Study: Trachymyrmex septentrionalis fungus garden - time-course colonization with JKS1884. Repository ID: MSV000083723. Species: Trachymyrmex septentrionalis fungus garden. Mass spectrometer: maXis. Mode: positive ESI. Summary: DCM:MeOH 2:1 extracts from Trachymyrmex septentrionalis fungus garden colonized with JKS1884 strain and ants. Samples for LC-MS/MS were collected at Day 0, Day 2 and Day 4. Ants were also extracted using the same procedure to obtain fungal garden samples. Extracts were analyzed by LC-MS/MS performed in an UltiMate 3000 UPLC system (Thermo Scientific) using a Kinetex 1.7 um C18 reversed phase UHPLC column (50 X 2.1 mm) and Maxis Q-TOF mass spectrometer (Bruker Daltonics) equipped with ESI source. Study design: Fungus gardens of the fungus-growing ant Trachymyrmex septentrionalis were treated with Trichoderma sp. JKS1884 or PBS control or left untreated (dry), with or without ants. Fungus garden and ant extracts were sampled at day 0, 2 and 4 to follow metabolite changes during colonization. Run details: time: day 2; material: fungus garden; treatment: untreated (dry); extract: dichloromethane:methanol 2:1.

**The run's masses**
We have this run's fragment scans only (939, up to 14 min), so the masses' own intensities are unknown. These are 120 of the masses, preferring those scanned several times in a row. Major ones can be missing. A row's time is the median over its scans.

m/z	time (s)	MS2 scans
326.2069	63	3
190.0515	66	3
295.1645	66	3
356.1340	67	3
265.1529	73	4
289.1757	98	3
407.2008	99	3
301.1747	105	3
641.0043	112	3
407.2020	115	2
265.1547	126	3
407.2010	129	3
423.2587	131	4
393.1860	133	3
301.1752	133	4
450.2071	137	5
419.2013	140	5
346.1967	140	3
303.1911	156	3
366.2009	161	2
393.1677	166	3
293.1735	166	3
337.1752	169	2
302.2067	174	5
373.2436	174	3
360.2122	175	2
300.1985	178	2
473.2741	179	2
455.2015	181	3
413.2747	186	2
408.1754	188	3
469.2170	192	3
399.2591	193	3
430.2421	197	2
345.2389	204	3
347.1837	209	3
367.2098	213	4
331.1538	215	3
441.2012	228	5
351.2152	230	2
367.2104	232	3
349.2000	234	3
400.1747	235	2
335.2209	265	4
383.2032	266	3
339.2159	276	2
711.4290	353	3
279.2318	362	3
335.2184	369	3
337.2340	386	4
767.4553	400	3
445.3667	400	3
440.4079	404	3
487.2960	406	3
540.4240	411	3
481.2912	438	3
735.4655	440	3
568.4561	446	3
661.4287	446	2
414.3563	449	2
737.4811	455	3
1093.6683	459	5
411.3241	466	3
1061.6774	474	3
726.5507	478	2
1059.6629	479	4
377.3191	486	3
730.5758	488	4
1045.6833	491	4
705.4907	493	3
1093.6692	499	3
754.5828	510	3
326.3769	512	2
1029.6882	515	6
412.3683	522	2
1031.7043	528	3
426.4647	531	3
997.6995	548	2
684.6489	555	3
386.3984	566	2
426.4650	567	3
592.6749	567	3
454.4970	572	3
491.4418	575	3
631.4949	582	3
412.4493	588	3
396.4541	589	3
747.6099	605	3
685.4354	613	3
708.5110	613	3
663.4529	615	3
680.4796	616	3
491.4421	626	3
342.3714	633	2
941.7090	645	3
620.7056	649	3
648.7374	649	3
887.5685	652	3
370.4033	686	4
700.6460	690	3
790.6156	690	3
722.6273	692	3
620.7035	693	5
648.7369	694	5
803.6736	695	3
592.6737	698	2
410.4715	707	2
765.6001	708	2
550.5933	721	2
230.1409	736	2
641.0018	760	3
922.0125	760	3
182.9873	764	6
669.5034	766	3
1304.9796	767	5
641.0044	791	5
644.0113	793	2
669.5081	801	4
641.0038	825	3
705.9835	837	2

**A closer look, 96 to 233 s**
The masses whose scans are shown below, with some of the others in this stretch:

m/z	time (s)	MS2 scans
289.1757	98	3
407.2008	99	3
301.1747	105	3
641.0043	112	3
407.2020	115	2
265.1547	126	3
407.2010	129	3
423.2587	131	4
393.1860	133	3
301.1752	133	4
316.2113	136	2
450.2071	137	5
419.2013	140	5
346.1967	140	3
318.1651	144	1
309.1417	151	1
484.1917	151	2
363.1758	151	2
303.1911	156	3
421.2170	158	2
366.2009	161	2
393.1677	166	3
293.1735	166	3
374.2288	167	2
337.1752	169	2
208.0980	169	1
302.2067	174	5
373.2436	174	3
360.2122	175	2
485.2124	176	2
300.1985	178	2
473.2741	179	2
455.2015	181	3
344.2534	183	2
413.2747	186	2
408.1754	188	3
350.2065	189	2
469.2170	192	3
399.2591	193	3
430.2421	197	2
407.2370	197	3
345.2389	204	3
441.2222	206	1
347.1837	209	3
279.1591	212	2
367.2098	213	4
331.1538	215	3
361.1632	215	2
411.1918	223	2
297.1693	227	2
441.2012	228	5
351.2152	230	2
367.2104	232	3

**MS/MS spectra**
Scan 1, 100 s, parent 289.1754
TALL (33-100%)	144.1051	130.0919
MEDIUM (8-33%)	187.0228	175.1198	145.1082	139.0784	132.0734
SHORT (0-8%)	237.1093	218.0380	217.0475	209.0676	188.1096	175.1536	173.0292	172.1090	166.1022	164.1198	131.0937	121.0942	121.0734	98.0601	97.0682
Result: Likely formula C13H24N2O5 ([M+H]+, ion C13H25N2O5+). Some main peaks are unassigned, so the spectrum may be mixed.

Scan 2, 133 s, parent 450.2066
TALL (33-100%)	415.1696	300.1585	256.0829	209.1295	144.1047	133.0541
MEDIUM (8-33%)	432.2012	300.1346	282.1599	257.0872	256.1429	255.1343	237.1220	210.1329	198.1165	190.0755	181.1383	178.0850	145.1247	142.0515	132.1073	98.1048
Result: Losses from the precursor: H2O to 432.2012. Small ions: 142.0515 C6H8NO3+.

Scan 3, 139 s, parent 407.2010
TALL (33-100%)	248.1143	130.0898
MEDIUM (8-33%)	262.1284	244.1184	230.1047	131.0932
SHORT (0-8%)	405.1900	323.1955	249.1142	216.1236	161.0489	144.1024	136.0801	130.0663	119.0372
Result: Best ion formula, uncertain: C17H31N2O9+.
Peak assignments:
- 130.0663 C9H8N+
- 144.1024 C7H14NO2+
- 216.1236 C10H18NO4+
- 230.1047 C10H16NO5+
- 244.1184 C11H18NO5+
- 248.1143 C10H18NO6+
- 249.1142 C14H17O4+
- 262.1284 C11H20NO6+

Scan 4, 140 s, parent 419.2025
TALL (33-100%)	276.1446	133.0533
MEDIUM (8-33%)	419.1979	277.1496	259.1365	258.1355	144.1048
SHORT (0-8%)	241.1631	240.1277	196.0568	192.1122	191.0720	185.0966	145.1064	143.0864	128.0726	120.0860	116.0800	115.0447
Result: Candidate ion formulas, none certain: C19H35N2O4S2+ 0.13.

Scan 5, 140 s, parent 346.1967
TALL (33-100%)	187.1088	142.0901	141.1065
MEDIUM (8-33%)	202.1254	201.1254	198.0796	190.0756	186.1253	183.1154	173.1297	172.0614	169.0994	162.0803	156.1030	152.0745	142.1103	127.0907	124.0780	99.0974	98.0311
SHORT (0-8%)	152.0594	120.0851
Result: Best ion formula, uncertain: C15H28N3O6+. This scan alone may not settle the call.
Peak assignments:
- 156.1030 C8H14NO2+
- 162.0803 C9H10N2O+•
- 172.0614 C7H10NO4+
- 173.1297 C8H17N2O2+
- 186.1253 C8H16N3O2+
- 187.1088 C8H15N2O3+
- 190.0756 C10H10N2O2+•
- 198.0796 C12H10N2O+•
- 201.1254 C9H17N2O3+
Ranked candidates for C15H27N3O6 [M+H]+:
- Val-Asp-Ile, CCC(C)C(NC(=O)C(CC(=O)O)NC(=O)C(N)C(C)C)C(=O)O (0.10)
- Leu-Asp-Val, CC(C)CC(N)C(=O)NC(CC(=O)O)C(=O)NC(C(=O)O)C(C)C (0.06)
- Asp-Val-Leu, CC(C)CC(NC(=O)C(NC(=O)C(N)CC(=O)O)C(C)C)C(=O)O (0.05)
- Asp-Val-Ile, CCC(C)C(NC(=O)C(NC(=O)C(N)CC(=O)O)C(C)C)C(=O)O (0.04)
- Val-Asp-Leu, CC(C)CC(NC(=O)C(CC(=O)O)NC(=O)C(N)C(C)C)C(=O)O (0.03)
- none of these (0.72)

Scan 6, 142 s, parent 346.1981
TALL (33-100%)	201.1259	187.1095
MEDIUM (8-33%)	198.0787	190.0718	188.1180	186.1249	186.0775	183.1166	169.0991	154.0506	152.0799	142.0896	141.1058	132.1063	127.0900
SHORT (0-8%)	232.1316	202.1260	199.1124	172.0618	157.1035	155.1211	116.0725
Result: Likely formula C15H27N3O6 ([M+H]+, ion C15H28N3O6+). This scan alone may not settle the call.
Peak assignments:
- 154.0506 C7H8NO3+
- 169.0991 C8H13N2O2+
- 172.0618 C7H10NO4+
- 183.1166 C14H15+
- 186.0775 C8H12NO4+
- 186.1249 C8H16N3O2+
- 187.1095 C8H15N2O3+
- 188.1180 C11H14N3+
- 190.0718 C7H12NO5+
- 198.0787 C12H10N2O+•
- 199.1124 C14H15O+
- 201.1259 C12H15N3+•

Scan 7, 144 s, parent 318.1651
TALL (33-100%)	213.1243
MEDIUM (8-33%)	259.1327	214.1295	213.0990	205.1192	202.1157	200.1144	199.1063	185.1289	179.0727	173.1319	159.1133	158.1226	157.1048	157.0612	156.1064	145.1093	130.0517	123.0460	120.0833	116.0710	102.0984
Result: Best ion formula, uncertain: C13H24N3O6+. This spectrum alone may not be enough to confirm it.

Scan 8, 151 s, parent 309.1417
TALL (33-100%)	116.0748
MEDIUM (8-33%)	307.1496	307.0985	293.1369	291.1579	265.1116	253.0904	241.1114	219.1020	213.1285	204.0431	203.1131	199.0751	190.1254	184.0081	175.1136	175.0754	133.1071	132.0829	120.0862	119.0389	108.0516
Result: Best ion formula, uncertain: C15H21N2O5+. This spectrum alone may not be enough to confirm it. Some main peaks are unassigned, so the spectrum may be mixed.

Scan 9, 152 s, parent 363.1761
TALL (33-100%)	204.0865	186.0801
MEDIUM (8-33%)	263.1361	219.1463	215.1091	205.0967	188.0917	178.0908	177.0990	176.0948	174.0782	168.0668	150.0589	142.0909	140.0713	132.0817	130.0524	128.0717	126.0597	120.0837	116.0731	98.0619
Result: Small ions: 168.0668 C8H10NO3+, 132.0817 C9H10N+, 128.0717 C6H10NO2+.

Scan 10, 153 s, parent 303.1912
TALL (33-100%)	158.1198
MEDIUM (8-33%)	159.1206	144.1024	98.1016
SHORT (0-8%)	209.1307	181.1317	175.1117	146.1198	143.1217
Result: Best ion formula, uncertain: C14H27N2O5+. This scan alone may not settle the call. Some main peaks are unassigned, so the spectrum may be mixed.

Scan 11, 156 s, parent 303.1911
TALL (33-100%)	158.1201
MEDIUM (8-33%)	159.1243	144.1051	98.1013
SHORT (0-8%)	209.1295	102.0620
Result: Best ion formula, uncertain: C14H27N2O5+. This scan alone may not settle the call. Some main peaks are unassigned, so the spectrum may be mixed.

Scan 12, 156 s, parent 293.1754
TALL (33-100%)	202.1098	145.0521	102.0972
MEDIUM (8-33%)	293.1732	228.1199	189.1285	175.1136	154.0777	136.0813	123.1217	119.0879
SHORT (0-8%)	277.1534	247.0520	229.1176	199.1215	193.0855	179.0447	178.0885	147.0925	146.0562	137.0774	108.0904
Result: Best ion formula, uncertain: C17H25O4+. This scan alone may not settle the call. Some main peaks are unassigned, so the spectrum may be mixed.

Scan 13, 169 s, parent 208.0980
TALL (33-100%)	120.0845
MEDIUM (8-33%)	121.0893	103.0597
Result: Best ion formula, uncertain: C11H14NO3+. This scan alone may not settle the call. Some main peaks are unassigned, so the spectrum may be mixed.

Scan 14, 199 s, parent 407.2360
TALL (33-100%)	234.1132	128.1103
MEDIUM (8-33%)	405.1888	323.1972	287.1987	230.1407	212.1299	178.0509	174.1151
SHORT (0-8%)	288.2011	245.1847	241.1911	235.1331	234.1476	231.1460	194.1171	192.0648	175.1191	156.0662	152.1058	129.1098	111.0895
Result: Best ion formula, uncertain: C18H35N2O8+. Some main peaks are unassigned, so the spectrum may be mixed.

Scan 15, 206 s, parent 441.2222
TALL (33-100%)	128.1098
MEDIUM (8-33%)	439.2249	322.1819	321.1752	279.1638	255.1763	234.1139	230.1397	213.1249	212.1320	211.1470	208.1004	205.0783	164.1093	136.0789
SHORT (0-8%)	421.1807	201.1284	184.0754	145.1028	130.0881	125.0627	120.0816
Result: Small ions: 145.1028 C11H13+, 120.0816 C8H10N+.

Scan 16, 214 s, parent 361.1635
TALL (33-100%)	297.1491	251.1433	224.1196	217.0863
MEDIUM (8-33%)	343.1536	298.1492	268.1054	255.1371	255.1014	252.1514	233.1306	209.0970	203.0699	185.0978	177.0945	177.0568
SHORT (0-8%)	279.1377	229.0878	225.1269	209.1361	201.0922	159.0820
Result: Likely formula C20H24O6 ([M+H]+, ion C20H25O6+).
Peak assignments:
- 159.0820 C11H11O+
- 185.0978 C13H13O+
- 201.0922 C13H13O2+
- 203.0699 C12H11O3+
- 209.0970 C15H13O+
- 217.0863 C13H13O3+
- 224.1196 C16H16O+•
- 229.0878 C14H13O3+
- 251.1433 C18H19O+
- 252.1514 C18H20O+•
- 255.1014 C16H15O3+
- 279.1377 C19H19O2+
- 297.1491 C19H21O3+ loss of CH2O2 + H2O
- 343.1536 C20H23O5+ loss of H2O

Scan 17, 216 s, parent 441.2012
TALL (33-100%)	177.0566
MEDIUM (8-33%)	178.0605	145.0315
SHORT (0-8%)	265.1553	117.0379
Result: Level 2: Diferuloyl putrescine | C24H28N2O6 | [M+H]+ | COc1cc(C=CC(=O)NCCCCNC(=O)C=Cc2ccc(O)c(OC)c2)ccc1O. Belongs to Benzenoids / Phenols.
Peak assignments:
- 177.0566 C10H9O3+ feruloyl acylium
- 265.1553 C14H21N2O3+

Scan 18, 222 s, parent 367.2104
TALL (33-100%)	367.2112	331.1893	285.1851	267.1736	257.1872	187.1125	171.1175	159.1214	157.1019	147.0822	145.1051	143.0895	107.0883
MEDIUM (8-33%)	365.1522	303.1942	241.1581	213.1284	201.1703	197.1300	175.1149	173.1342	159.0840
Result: Likely formula C20H30O6 ([M+H]+, ion C20H31O6+).

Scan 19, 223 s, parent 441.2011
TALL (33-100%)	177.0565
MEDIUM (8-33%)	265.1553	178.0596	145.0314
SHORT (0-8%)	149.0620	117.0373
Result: Putatively Diferuloyl putrescine (C24H28N2O6, [M+H]+): COc1cc(C=CC(=O)NCCCCNC(=O)C=Cc2ccc(O)c(OC)c2)ccc1O Stereochemistry is not determined. Belongs to Phenols.
Peak assignments:
- 177.0565 C10H9O3+ feruloyl acylium
- 265.1553 C14H21N2O3+

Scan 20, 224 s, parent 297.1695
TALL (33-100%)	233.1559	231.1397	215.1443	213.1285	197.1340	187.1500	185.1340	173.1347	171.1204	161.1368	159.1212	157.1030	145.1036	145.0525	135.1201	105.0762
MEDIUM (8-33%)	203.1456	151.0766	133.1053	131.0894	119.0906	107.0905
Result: Composition C16H25O5+; not identified further. This scan alone may not settle the call.

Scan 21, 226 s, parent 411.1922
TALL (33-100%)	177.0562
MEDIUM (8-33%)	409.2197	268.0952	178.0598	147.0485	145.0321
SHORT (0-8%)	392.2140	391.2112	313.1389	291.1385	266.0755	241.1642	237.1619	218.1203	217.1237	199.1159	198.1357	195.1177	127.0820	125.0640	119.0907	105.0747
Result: Best ion formula, uncertain: C23H27N2O5+. This scan alone may not settle the call.

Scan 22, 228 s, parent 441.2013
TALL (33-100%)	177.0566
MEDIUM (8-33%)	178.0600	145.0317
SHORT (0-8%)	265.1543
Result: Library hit: Diferuloyl putrescine; C24H28N2O6; [M+H]+; COc1cc(C=CC(=O)NCCCCNC(=O)C=Cc2ccc(O)c(OC)c2)ccc1O. Regioisomers cannot be ruled out by MS2. Compound class: Benzenoids / Phenols.
Peak assignments:
- 177.0566 C10H9O3+ feruloyl acylium
- 265.1543 C14H21N2O3+

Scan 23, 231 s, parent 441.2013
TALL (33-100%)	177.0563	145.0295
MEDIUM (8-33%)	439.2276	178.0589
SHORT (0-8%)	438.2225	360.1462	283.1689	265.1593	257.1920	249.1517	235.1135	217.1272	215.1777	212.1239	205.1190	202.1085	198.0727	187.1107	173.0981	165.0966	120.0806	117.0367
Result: Likely Diferuloyl putrescine, COc1cc(C=CC(=O)NCCCCNC(=O)C=Cc2ccc(O)c(OC)c2)ccc1O (C24H28N2O6, [M+H]+).
Peak assignments:
- 120.0806 C8H10N+
- 145.0295 C9H5O2+
- 173.0981 C12H13O+
- 177.0563 C10H9O3+ feruloyl acylium
- 202.1085 C9H16NO4+
- 205.1190 C8H17N2O4+
- 235.1135 C17H15O+
- 257.1920 C18H25O+
- 265.1593 C19H21O+
- 283.1689 C19H23O2+
- 360.1462 C19H22NO6+ loss of C5H7N
Ranked candidates for C24H28N2O6 [M+H]+:
- Diferuloyl putrescine, COc1cc(C=CC(=O)NCCCCNC(=O)C=Cc2ccc(O)c(OC)c2)ccc1O (0.75)
- none of these (0.25)

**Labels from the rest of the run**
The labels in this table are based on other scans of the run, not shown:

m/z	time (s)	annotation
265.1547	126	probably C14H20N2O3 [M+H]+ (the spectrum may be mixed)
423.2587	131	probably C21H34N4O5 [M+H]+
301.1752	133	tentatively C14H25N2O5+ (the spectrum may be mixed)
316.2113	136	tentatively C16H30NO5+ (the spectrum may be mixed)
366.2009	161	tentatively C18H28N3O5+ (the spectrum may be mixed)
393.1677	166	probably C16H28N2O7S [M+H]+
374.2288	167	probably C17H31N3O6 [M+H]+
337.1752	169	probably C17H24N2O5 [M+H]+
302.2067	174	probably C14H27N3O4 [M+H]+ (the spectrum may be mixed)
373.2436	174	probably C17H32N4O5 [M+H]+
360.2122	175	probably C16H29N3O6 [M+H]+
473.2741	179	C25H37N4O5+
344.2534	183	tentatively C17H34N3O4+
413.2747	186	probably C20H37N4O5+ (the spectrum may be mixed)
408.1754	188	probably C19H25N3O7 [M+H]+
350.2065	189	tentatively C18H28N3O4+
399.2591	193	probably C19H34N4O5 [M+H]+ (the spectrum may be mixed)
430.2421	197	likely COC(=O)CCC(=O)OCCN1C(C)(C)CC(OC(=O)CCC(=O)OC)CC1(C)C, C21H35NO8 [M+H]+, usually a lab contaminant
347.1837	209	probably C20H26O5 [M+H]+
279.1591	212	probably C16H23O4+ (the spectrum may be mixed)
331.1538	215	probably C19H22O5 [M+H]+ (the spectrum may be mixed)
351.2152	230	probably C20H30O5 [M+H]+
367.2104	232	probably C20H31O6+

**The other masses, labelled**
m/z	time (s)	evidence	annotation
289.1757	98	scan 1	probably C13H24N2O5 [M+H]+ (the spectrum may be mixed)
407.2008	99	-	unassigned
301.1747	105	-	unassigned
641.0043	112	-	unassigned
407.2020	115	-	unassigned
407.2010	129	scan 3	tentatively C17H31N2O9+
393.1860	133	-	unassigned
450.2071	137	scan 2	unassigned
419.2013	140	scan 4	unassigned
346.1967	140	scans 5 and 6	probably C15H27N3O6 [M+H]+
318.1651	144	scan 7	tentatively C13H24N3O6+
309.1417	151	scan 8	tentatively C15H21N2O5+ (the spectrum may be mixed)
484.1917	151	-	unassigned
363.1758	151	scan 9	unassigned
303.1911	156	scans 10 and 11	tentatively C14H27N2O5+ (the spectrum may be mixed)
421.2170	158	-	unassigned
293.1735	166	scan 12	tentatively C17H25O4+ (the spectrum may be mixed)
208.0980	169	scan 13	tentatively C11H14NO3+ (the spectrum may be mixed)
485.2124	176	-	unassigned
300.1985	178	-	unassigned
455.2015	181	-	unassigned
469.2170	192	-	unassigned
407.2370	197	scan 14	tentatively C18H35N2O8+ (the spectrum may be mixed)
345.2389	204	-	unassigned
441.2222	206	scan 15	unassigned
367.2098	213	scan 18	probably C20H30O6 [M+H]+
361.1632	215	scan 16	probably C20H24O6 [M+H]+
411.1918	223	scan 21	tentatively C23H27N2O5+
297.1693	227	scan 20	probably C16H25O5+
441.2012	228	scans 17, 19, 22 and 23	putatively Diferuloyl putrescine, C24H28N2O6 [M+H]+